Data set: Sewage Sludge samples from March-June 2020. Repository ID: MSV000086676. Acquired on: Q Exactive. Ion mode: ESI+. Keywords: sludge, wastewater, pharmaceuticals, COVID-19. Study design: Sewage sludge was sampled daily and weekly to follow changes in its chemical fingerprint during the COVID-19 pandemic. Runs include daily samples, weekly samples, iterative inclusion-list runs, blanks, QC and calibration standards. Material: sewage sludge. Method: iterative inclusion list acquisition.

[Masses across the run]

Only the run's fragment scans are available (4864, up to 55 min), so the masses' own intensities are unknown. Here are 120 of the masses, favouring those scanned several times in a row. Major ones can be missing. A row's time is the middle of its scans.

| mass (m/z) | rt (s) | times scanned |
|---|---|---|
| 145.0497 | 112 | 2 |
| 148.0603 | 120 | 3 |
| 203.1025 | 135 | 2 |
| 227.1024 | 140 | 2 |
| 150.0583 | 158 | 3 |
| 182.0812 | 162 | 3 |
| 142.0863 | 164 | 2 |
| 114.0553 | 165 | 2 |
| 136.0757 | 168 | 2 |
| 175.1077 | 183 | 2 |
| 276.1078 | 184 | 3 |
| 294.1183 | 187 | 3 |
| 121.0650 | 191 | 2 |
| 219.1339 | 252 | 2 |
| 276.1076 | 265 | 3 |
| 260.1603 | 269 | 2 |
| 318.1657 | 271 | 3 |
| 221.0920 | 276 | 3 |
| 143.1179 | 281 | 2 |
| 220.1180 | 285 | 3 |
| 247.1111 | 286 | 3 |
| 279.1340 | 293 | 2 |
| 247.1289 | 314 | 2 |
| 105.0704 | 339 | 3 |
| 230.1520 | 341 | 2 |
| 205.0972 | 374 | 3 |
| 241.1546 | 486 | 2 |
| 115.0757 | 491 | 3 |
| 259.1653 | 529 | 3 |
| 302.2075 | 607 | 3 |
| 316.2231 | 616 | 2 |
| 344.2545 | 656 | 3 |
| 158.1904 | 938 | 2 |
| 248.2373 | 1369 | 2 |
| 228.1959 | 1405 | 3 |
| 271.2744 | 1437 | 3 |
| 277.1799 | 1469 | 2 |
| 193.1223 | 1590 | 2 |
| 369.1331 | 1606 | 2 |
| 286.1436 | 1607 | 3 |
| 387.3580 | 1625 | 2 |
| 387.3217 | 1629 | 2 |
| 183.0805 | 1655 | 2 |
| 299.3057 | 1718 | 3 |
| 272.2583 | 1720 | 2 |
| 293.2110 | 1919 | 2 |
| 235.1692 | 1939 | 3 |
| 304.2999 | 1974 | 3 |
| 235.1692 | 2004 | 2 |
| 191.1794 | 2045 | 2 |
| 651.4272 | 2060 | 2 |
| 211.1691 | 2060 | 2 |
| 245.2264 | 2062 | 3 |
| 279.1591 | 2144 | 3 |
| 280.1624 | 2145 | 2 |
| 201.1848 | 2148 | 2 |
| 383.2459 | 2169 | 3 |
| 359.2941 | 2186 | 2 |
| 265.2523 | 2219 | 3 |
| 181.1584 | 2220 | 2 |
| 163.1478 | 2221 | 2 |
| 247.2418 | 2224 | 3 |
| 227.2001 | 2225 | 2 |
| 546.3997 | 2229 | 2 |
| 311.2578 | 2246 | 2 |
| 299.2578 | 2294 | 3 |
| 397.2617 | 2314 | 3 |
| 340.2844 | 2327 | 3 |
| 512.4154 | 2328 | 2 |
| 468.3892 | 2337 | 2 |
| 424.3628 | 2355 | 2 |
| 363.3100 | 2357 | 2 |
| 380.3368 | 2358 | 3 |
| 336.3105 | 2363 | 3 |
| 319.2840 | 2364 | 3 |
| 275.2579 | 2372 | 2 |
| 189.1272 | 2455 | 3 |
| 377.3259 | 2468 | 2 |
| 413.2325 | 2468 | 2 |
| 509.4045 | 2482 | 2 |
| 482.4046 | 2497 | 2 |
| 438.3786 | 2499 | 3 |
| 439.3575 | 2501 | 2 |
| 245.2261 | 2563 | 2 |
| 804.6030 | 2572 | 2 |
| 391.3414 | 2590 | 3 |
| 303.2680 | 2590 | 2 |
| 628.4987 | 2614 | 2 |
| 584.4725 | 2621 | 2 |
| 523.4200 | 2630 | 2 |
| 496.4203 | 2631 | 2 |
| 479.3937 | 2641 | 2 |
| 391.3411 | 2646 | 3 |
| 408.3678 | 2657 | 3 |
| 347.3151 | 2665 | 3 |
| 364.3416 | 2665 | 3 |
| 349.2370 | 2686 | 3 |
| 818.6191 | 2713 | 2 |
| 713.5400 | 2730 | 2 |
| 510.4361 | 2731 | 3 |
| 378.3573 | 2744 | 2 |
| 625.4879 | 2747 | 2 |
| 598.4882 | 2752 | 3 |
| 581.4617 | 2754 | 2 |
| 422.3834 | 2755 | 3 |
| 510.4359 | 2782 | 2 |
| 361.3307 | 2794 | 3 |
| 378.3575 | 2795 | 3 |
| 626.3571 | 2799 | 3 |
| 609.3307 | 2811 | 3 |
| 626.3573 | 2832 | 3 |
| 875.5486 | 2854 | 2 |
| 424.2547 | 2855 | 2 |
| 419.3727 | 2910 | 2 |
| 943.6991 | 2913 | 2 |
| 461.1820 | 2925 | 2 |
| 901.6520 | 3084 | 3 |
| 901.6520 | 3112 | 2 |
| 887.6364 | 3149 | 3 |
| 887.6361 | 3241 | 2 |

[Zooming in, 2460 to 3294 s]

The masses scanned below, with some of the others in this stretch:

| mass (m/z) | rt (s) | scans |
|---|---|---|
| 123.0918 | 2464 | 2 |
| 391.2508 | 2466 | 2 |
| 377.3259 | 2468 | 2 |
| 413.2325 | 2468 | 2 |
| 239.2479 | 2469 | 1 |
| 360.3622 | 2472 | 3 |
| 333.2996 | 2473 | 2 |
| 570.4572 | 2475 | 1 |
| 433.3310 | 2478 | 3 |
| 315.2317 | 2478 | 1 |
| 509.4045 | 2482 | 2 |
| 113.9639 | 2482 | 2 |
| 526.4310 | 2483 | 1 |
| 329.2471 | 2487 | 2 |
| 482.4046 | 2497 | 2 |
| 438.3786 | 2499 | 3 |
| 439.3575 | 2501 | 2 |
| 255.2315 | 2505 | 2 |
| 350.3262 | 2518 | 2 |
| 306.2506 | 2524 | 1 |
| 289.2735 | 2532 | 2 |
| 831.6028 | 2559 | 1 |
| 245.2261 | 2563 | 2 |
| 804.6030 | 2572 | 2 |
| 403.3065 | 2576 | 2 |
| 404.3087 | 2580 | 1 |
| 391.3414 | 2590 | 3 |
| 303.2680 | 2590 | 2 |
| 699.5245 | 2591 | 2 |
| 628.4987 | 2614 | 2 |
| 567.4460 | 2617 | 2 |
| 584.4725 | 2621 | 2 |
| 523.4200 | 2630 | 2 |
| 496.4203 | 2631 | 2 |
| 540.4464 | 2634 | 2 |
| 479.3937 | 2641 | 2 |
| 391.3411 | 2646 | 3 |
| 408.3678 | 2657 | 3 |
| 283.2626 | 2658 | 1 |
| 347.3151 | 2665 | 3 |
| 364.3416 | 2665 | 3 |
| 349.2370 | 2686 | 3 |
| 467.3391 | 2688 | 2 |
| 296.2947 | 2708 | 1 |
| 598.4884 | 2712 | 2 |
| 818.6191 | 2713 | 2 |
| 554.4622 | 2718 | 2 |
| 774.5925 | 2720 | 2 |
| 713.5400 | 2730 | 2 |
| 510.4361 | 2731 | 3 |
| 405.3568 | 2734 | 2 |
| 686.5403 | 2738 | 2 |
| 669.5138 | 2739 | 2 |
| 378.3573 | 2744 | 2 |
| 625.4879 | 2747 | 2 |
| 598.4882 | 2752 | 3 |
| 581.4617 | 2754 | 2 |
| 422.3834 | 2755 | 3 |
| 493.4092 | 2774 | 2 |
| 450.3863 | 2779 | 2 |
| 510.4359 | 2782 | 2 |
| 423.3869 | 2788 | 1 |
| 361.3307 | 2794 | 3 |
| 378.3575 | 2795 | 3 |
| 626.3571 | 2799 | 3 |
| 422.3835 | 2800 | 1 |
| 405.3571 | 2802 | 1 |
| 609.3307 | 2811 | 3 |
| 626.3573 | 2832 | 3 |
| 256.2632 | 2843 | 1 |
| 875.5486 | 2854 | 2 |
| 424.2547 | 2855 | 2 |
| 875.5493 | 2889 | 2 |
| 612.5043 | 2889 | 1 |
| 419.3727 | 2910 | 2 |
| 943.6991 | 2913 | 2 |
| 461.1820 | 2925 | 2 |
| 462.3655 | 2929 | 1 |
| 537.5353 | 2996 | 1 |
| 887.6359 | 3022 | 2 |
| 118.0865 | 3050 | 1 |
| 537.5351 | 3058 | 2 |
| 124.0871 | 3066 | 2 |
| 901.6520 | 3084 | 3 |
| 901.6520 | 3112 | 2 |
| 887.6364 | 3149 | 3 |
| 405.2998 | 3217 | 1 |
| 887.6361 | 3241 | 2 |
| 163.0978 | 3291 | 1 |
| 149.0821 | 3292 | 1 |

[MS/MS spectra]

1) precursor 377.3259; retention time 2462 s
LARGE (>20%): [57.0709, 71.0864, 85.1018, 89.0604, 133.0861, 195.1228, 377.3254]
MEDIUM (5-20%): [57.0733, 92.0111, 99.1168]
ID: Assigned ions: 195.1228 C8H19O5+, 99.1168 C7H15+, 85.1018 C6H13+, 71.0864 C5H11+, 57.0709 C4H9+. [M+H]+ of C21H44O5; a weak lead is 2-[2-[2-(2-tridecoxyethoxy)ethoxy]ethoxy]ethanol, CCCCCCCCCCCCCOCCOCCOCCOCCO or something close to it. (p = 0.58)

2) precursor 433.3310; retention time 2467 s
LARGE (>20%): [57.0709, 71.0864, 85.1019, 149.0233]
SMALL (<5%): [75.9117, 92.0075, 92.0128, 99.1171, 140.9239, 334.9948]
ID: Fragment formulas: 149.0233 C8H5O3+, 71.0864 C5H11+. Ion C27H45O4+, likely [M+H]+ of C27H44O4; structure open. (p = 0.92).
Candidates for C27H44O4 [M+H]+, with the chance of each: CC(C)CCCCCCCOC(=O)c1ccccc1C(=O)OCCCCCCC(C)C, p=0.14; 2-O-decyl 1-O-nonyl benzene-1,2-dicarboxylate, CCCCCCCCCCOC(=O)c1ccccc1C(=O)OCCCCCCCCC, p=0.09; not listed, p=0.77

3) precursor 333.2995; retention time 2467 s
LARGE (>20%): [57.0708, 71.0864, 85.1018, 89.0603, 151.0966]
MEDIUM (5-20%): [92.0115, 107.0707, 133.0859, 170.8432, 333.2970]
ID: Assigned ions: 151.0966 C6H15O4+, 85.1018 C6H13+, 71.0864 C5H11+, 57.0708 C4H9+. [M+H]+ of C19H40O4; a weak lead is 2-[2-(2-tridecoxyethoxy)ethoxy]ethanol, CCCCCCCCCCCCCOCCOCCOCCO or something close to it. (p = 0.64)

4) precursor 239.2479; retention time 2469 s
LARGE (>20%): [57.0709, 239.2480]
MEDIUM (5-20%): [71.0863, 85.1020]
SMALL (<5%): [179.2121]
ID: Ion C15H31N2+, likely [M+H]+ of C15H30N2; structure open. (p = 0.87).
Candidates for C15H30N2 [M+H]+, with the chance of each: 3-(dodecylamino)propanenitrile, CCCCCCCCCCCCNCCC#N, p=0.07; 2,2-dimethyl-6-(2,2,3-trimethylbutylamino)hexanenitrile, CC(C)C(C)(C)CNCCCCC(C)(C)C#N, p=0.04; not listed, p=0.89

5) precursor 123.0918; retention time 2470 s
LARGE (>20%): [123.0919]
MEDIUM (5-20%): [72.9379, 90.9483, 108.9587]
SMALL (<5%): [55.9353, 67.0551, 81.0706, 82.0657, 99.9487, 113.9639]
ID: Ion formula probably C7H11N2+. The call may need more than this one scan.

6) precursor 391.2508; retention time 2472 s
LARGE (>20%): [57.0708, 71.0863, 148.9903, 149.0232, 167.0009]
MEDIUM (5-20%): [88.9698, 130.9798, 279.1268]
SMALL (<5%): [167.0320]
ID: Ion formula probably C20H39O5S+. This ion alone may not settle the call. (p = 0.65)

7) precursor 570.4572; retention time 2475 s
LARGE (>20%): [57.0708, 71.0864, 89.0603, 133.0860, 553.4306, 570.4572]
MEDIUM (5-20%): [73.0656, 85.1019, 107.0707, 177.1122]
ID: Fragments: 133.0860 C6H13O3+, 89.0603 C4H9O2+. [M+NH4]+ of C29H60O9; a weak lead is CCCCCCCCCCCCCOCCOCCOCCOCCOCCOCCOCCOCCO or something close to it. (p = 0.53)

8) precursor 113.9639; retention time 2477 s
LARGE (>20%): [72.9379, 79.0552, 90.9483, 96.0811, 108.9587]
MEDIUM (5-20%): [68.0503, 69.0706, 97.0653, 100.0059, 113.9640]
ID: Probably not a sample metabolite as such: iron adduct ion, FeC2H4NO+. (p = 0.97)

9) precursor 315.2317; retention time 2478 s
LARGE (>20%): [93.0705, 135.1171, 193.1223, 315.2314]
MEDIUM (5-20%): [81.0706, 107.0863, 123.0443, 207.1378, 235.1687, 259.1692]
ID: Neutral losses: C4H8 to 259.1692. Fragment formulas: 193.1223 C12H17O2+, 135.1171 C10H15+. [M+H]+ of C21H30O2; a weak lead is delta9-Tetrahydrocannabinol, CCCCCc1cc(O)c2c(c1)OC(C)(C)C1CCC(C)=CC21 or something close to it. (p = 0.57).
Candidates for C21H30O2 [M+H]+, with the chance of each: delta9-Tetrahydrocannabinol, CCCCCc1cc(O)c2c(c1)OC(C)(C)C1CCC(C)=CC21, p=0.13; Cannabidiol, C=C(C)C1CCC(C)=CC1c1c(O)cc(CCCCC)cc1O, p=0.13; Abnormal cannabidiol, C=C(C)C1CCC(C)=CC1c1c(O)cc(O)cc1CCCCC, p=0.06; CC=CC1CCC(C)=CC1c1c(O)cc(CCCCC)cc1O, p=0.04; not listed, p=0.64

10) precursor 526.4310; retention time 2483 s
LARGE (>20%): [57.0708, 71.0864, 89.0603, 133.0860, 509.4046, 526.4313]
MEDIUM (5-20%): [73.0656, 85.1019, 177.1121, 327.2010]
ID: Assigned ions: 71.0864 C5H11+, 57.0708 C4H9+. [M+NH4]+ of C27H56O8; a weak lead is CCCCCCCCCCCCCOCCOCCOCCOCCOCCOCCOCCO or something close to it. (p = 0.68) Likely class: Organooxygen compounds.

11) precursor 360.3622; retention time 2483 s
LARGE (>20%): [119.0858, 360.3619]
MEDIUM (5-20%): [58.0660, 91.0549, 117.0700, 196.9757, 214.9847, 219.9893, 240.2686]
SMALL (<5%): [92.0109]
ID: Fragment formulas: 240.2686 C16H34N+, 119.0858 C9H11+, 117.0700 C9H9+, 91.0549 C7H7+, 58.0660 C3H8N+. [M]+ of C25H46N; a weak lead is (4-ethylphenyl)methyl-dimethyl-tetradecylazanium, CCCCCCCCCCCCCC[N+](C)(C)Cc1ccc(CC)cc1 or something close to it. (p = 0.59) Likely class: Benzene and substituted derivatives.

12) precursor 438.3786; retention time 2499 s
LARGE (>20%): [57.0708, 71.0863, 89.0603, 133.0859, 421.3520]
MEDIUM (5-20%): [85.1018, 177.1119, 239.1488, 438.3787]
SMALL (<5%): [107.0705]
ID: Assigned product ions: 107.0705 C4H11O3+, 85.1018 C6H13+, 71.0863 C5H11+, 57.0708 C4H9+. Ion C23H52NO6+, likely [M+NH4]+ of C23H48O6; structure open. (p = 0.99)

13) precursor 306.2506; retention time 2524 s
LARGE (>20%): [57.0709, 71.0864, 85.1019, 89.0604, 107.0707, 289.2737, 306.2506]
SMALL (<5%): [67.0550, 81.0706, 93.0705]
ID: Small ions: 89.0604 C4H9O2+, 85.1019 C6H13+. Often a marker: 89.0604 (polyethylene glycol unit); isomers are possible.

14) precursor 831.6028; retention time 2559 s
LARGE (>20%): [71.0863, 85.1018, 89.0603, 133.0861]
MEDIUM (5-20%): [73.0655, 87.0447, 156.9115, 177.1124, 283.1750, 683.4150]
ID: Peaks explained: 133.0861 C6H13O3+, 89.0603 C4H9O2+. Ion C42H87O15+, likely [M+H]+ of C42H86O15; structure open. (p = 0.78)

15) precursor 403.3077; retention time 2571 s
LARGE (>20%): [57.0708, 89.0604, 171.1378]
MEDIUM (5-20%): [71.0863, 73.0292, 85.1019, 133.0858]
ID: Small ions: 89.0604 C4H9O2+, 85.1019 C6H13+, 73.0292 C3H5O2+, 71.0863 C5H11+. Often a marker: 89.0604 (polyethylene glycol unit); isomers are possible.

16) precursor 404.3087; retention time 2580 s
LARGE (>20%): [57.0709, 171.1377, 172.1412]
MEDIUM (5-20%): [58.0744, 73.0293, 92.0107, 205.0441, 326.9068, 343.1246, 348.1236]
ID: The ion is C22H43O6+. The selected precursor is its M+1 isotope peak. (p = 0.97)

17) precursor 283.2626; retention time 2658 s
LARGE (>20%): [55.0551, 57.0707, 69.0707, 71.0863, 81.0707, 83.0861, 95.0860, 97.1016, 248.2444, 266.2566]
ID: Fragment formulas: 97.1016 C7H13+, 95.0860 C7H11+, 83.0861 C6H11+, 71.0863 C5H11+, 69.0707 C5H9+, 57.0707 C4H9+. The ion is C18H35O2+. (p = 1.00)

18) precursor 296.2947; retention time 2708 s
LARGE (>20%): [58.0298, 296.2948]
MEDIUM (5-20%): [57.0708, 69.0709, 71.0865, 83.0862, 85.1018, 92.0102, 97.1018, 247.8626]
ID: Fragments: 97.1018 C7H13+, 83.0862 C6H11+, 71.0865 C5H11+, 69.0709 C5H9+, 58.0298 C2H4NO+, 57.0708 C4H9+. The ion is C19H38NO+. (p = 0.91)

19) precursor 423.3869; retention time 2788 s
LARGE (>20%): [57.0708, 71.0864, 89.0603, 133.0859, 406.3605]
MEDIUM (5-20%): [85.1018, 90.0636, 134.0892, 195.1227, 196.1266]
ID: Small ions: 133.0859 C6H13O3+, 89.0603 C4H9O2+, 85.1018 C6H13+. Often a marker: 133.0859 (polyethylene glycol unit), 89.0603 (polyethylene glycol unit); isomers are possible.

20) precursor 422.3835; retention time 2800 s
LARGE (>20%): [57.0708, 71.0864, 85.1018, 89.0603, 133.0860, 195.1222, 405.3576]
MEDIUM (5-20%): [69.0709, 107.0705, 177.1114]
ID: Neutral losses: NH3 to 405.3576. [M+NH4]+ of C23H48O5; probably 2-[2-[2-(2-pentadecoxyethoxy)ethoxy]ethoxy]ethanol, CCCCCCCCCCCCCCCOCCOCCOCCOCCO or a near isomer. (p = 0.71)

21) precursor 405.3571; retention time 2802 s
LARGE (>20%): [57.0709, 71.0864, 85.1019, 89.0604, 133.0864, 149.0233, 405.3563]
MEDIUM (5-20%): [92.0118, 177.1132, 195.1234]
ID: Elutes with scan 20, and together they fit one molecule, C23H48O5, as [M+NH4]+ there and [M+H]+ here. Assigned product ions: 85.1019 C6H13+, 71.0864 C5H11+, 57.0709 C4H9+. [M+H]+ of C23H48O5; a weak lead is 2-[2-[2-(2-pentadecoxyethoxy)ethoxy]ethoxy]ethanol, CCCCCCCCCCCCCCCOCCOCCOCCOCCO or something close to it. (p = 0.62) Likely class: Organooxygen compounds.

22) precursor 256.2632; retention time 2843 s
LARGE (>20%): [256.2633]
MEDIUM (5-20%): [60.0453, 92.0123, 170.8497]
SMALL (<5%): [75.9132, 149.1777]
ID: The ion is C16H34NO+.

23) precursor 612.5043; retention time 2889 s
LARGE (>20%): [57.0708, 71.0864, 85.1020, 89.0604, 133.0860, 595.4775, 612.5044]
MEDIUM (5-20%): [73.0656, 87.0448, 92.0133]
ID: Peaks explained: 85.1020 C6H13+, 71.0864 C5H11+, 57.0708 C4H9+. [M+NH4]+ of C32H66O9; a weak lead is CCCCCCCCCCCCCCCCOCCOCCOCCOCCOCCOCCOCCOCCO or something close to it. (p = 0.52).
Candidates for C32H66O9 [M+NH4]+, with the chance of each: CCCCCCCCCCCCCCCCOCCOCCOCCOCCOCCOCCOCCOCCO, p=0.31; not listed, p=0.69

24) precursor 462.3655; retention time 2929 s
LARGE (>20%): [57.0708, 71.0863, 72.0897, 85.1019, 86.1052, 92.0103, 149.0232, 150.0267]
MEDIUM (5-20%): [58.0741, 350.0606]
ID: Ion C29H49O4+, likely [M+H]+ of C29H48O4; structure open. (p = 0.87) Likely class: Benzene and substituted derivatives. The selected precursor is its M+1 isotope peak.

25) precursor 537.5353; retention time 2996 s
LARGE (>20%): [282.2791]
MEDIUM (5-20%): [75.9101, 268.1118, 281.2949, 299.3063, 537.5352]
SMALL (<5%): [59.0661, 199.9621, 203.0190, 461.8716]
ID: The ion is C34H69N2O2+.

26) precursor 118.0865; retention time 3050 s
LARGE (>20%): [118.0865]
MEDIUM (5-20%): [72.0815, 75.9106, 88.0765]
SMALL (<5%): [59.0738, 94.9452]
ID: Assigned product ions: 88.0765 C4H10NO+, 72.0815 C4H10N+. The ion is C5H12NO2+. (p = 0.93)

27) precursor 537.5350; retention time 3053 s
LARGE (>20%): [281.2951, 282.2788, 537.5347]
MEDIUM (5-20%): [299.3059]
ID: The ion is C34H69N2O2+.

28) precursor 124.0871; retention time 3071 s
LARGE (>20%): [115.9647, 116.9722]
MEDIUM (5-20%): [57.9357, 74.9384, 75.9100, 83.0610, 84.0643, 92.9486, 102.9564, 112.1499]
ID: Reads as inorganic or metal-containing ion. (p = 0.80)

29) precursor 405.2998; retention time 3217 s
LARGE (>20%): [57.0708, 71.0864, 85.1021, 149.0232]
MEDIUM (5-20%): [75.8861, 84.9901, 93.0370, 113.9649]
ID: Fragment formulas: 149.0232 C8H5O3+, 57.0708 C4H9+. Ion C25H41O4+, likely [M+H]+ of C25H40O4; structure open. (p = 0.97).
Candidates for C25H40O4 [M+H]+, with the chance of each: 1-O-heptyl 2-O-(8-methylnonyl) benzene-1,2-dicarboxylate, CCCCCCCOC(=O)c1ccccc1C(=O)OCCCCCCCC(C)C, p=0.20; CC(C)CCCCCCCOC(=O)c1ccccc1C(=O)OCCCCC(C)C (in silico), p=0.10; CC(C)CCCCCCOC(=O)c1ccccc1C(=O)OCCCCCC(C)C, p=0.05; CCCCCCCCCCOC(=O)c1ccccc1C(=O)OC(C(C)C)C(C)C, p=0.04; not listed, p=0.61

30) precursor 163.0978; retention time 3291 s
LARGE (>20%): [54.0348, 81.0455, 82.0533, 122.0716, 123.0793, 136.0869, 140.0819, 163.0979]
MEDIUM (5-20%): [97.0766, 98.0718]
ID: Assigned product ions: 136.0869 C7H10N3+, 122.0716 C6H8N3+, 98.0718 C4H8N3+, 97.0766 C5H9N2+, 81.0455 C4H5N2+, 54.0348 C3H4N+. The ion is C8H11N4+. (p = 1.00)

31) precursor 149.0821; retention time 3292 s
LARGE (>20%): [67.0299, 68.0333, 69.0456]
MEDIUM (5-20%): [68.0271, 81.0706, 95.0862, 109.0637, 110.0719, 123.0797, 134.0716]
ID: Ion C7H9N4+, likely [M+H]+ of C7H8N4; structure open. (p = 0.94)

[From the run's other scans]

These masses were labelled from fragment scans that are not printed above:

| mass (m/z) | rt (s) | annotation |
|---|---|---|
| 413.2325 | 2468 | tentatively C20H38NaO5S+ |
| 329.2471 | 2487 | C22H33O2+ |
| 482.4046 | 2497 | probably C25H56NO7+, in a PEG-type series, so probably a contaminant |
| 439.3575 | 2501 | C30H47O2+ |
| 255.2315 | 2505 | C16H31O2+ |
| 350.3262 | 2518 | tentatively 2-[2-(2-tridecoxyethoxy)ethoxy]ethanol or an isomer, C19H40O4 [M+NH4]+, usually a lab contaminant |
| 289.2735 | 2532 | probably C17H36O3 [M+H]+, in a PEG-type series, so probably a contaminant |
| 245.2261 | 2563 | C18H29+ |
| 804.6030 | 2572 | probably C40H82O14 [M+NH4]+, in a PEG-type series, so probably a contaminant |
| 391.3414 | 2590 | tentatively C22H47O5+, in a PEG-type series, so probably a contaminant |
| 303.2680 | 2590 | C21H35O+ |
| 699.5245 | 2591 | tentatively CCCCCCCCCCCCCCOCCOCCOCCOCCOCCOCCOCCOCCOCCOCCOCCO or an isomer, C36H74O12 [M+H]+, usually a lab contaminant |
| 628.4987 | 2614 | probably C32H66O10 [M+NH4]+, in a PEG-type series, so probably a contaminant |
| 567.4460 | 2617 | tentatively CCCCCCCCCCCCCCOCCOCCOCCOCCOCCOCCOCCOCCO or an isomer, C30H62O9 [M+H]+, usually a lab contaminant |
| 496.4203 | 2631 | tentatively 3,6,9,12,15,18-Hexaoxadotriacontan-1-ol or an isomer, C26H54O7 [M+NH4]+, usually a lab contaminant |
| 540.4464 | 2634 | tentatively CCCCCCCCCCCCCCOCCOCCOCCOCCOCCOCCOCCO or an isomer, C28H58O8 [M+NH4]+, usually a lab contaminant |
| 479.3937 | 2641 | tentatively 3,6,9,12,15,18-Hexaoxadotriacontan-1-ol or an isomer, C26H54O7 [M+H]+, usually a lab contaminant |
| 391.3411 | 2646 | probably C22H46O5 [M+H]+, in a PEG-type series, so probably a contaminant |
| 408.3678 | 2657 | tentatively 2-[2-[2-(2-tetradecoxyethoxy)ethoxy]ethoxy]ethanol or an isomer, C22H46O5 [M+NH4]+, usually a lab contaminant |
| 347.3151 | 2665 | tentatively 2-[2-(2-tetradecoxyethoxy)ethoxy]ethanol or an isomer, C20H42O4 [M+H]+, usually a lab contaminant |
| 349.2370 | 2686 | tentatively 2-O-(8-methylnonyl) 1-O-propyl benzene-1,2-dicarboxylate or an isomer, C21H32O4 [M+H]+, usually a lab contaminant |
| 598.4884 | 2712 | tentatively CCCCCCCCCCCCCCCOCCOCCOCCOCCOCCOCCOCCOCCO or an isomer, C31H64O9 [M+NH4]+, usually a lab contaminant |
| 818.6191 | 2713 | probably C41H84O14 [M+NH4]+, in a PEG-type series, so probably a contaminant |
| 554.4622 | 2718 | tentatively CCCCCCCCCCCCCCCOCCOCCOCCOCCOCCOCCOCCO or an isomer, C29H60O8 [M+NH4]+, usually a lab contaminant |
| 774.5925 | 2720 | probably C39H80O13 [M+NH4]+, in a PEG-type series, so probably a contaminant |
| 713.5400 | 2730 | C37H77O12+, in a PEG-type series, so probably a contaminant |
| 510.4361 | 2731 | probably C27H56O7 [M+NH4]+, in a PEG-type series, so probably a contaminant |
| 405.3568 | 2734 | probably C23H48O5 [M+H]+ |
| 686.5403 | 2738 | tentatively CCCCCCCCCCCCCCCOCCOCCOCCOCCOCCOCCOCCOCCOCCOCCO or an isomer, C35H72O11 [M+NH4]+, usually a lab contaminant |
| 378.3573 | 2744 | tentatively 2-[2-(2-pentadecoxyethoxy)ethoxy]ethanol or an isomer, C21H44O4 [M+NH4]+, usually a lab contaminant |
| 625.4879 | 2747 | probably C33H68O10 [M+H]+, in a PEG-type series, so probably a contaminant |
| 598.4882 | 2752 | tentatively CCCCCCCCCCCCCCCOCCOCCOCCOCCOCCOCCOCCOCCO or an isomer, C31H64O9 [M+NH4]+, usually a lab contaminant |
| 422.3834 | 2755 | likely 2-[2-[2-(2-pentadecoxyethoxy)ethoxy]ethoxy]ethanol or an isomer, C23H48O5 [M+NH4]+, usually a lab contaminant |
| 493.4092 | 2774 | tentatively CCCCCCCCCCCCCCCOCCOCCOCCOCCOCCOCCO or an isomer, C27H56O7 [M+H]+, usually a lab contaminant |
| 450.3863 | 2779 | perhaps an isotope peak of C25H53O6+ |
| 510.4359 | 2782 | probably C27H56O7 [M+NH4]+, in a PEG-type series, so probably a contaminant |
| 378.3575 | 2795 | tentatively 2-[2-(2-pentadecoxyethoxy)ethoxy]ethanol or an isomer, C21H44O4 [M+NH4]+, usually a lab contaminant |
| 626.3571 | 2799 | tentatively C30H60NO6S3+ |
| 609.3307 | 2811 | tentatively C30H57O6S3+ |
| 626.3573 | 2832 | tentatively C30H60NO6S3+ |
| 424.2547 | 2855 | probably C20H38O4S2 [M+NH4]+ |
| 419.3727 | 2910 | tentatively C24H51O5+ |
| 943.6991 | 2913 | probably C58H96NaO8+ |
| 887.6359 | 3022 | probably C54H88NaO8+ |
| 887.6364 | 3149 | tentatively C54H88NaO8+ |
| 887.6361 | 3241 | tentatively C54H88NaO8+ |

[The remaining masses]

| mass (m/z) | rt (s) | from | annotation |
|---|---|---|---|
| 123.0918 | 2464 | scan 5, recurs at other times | tentatively C7H11N2+ (perhaps background, or a peak's tail) |
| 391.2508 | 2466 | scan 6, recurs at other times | tentatively C20H39O5S+ (perhaps background, or a peak's tail) |
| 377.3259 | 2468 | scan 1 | tentatively 2-[2-[2-(2-tridecoxyethoxy)ethoxy]ethoxy]ethanol or an isomer, C21H44O5 [M+H]+, usually a lab contaminant |
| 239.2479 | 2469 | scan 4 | probably C15H30N2 [M+H]+ |
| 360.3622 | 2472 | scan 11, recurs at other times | tentatively (4-ethylphenyl)methyl-dimethyl-tetradecylazanium or an isomer, C25H46N [M]+, usually a lab contaminant (perhaps background, or a peak's tail) |
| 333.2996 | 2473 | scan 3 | tentatively 2-[2-(2-tridecoxyethoxy)ethoxy]ethanol or an isomer, C19H40O4 [M+H]+, usually a lab contaminant |
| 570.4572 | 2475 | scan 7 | tentatively CCCCCCCCCCCCCOCCOCCOCCOCCOCCOCCOCCOCCO or an isomer, C29H60O9 [M+NH4]+, usually a lab contaminant |
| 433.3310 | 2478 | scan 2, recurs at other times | probably C27H44O4 [M+H]+ (perhaps background, or a peak's tail) |
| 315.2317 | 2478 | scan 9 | tentatively delta9-Tetrahydrocannabinol or an isomer, C21H30O2 [M+H]+ |
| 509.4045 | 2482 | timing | probably [M+H]+ of the molecule that gives 526.4310 (tentatively CCCCCCCCCCCCCOCCOCCOCCOCCOCCOCCOCCO or an isomer), usually a lab contaminant |
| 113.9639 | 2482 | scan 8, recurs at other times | probably an iron adduct ion (perhaps background, or a peak's tail) |
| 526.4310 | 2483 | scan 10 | tentatively CCCCCCCCCCCCCOCCOCCOCCOCCOCCOCCOCCO or an isomer, C27H56O8 [M+NH4]+, usually a lab contaminant |
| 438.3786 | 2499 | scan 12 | probably C23H48O6 [M+NH4]+, in a PEG-type series, so probably a contaminant |
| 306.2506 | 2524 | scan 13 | unassigned |
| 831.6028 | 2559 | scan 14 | probably C42H86O15 [M+H]+, in a PEG-type series, so probably a contaminant |
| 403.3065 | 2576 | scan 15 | unassigned |
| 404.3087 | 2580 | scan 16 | perhaps an isotope peak of C22H43O6+ |
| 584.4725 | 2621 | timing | probably [M+NH4]+ of the molecule that gives 567.4460 (tentatively CCCCCCCCCCCCCCOCCOCCOCCOCCOCCOCCOCCOCCO or an isomer), usually a lab contaminant |
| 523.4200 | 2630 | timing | probably [M+H]+ of the molecule that gives 540.4464 (tentatively CCCCCCCCCCCCCCOCCOCCOCCOCCOCCOCCOCCO or an isomer), usually a lab contaminant |
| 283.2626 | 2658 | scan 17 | C18H35O2+ |
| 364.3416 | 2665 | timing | probably [M+NH4]+ of the molecule that gives 347.3151 (tentatively 2-[2-(2-tetradecoxyethoxy)ethoxy]ethanol or an isomer), usually a lab contaminant |
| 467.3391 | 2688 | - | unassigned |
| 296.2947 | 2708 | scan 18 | C19H38NO+ |
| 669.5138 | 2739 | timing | probably [M+H]+ of the molecule that gives 686.5403 (C35H72O11), usually a lab contaminant |
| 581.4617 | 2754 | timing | probably [M+H]+ of the molecule that gives 598.4882 (tentatively CCCCCCCCCCCCCCCOCCOCCOCCOCCOCCOCCOCCOCCO or an isomer), usually a lab contaminant |
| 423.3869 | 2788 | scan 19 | unassigned |
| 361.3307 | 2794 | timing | probably [M+H]+ of the molecule that gives 378.3575 (tentatively 2-[2-(2-pentadecoxyethoxy)ethoxy]ethanol or an isomer), usually a lab contaminant |
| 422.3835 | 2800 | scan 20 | likely 2-[2-[2-(2-pentadecoxyethoxy)ethoxy]ethoxy]ethanol or an isomer, C23H48O5 [M+NH4]+, usually a lab contaminant |
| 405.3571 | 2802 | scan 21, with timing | probably [M+H]+ of the molecule that gives 422.3835 (C23H48O5), usually a lab contaminant |
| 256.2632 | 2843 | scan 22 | probably C16H34NO+ |
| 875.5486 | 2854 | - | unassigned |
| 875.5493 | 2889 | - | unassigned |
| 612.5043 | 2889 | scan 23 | tentatively CCCCCCCCCCCCCCCCOCCOCCOCCOCCOCCOCCOCCOCCO or an isomer, C32H66O9 [M+NH4]+, usually a lab contaminant |
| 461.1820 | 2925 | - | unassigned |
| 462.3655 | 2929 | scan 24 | perhaps an isotope peak of C29H49O4+ |
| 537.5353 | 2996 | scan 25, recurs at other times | probably C34H69N2O2+ (perhaps background, or a peak's tail) |
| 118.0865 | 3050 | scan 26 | C5H12NO2+ |
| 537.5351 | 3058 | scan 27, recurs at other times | probably C34H69N2O2+ (perhaps background, or a peak's tail) |
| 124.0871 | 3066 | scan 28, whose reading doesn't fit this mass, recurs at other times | unassigned (perhaps background, or a peak's tail) |
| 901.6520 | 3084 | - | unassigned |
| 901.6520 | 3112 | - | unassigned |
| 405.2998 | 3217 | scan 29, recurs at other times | probably C25H40O4 [M+H]+ (perhaps background, or a peak's tail) |
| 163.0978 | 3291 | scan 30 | C8H11N4+ |
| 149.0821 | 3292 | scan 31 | probably C7H8N4 [M+H]+ |

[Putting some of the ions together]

- At 2483 s, 2 masses probably come from one molecule, tentatively CCCCCCCCCCCCCOCCOCCOCCOCCOCCOCCOCCO or an isomer (C27H56O8), usually a lab contaminant: 526.4310 [M+NH4]+ and 509.4045 [M+H]+.
- At 2617 s, 2 masses probably come from one molecule, tentatively CCCCCCCCCCCCCCOCCOCCOCCOCCOCCOCCOCCOCCO or an isomer (C30H62O9), usually a lab contaminant: 567.4460 [M+H]+ and 584.4725 [M+NH4]+.
- At 2634 s, 2 masses probably come from one molecule, tentatively CCCCCCCCCCCCCCOCCOCCOCCOCCOCCOCCOCCO or an isomer (C28H58O8), usually a lab contaminant: 540.4464 [M+NH4]+ and 523.4200 [M+H]+.
- At 2665 s, 2 masses probably come from one molecule, tentatively 2-[2-(2-tetradecoxyethoxy)ethoxy]ethanol or an isomer (C20H42O4), usually a lab contaminant: 347.3151 [M+H]+ and 364.3416 [M+NH4]+.
- At 2738 s, 2 masses probably come from one molecule, tentatively CCCCCCCCCCCCCCCOCCOCCOCCOCCOCCOCCOCCOCCOCCOCCO or an isomer (C35H72O11), usually a lab contaminant: 686.5403 [M+NH4]+ and 669.5138 [M+H]+.
- At 2752 s, 2 masses probably come from one molecule, tentatively CCCCCCCCCCCCCCCOCCOCCOCCOCCOCCOCCOCCOCCO or an isomer (C31H64O9), usually a lab contaminant: 598.4882 [M+NH4]+ and 581.4617 [M+H]+.
- At 2795 s, 2 masses probably come from one molecule, tentatively 2-[2-(2-pentadecoxyethoxy)ethoxy]ethanol or an isomer (C21H44O4), usually a lab contaminant: 378.3575 [M+NH4]+ and 361.3307 [M+H]+.
- At 2800 s, 2 masses probably come from one molecule, likely 2-[2-[2-(2-pentadecoxyethoxy)ethoxy]ethoxy]ethanol or an isomer (C23H48O5), usually a lab contaminant: 422.3835 [M+NH4]+ and 405.3571 [M+H]+.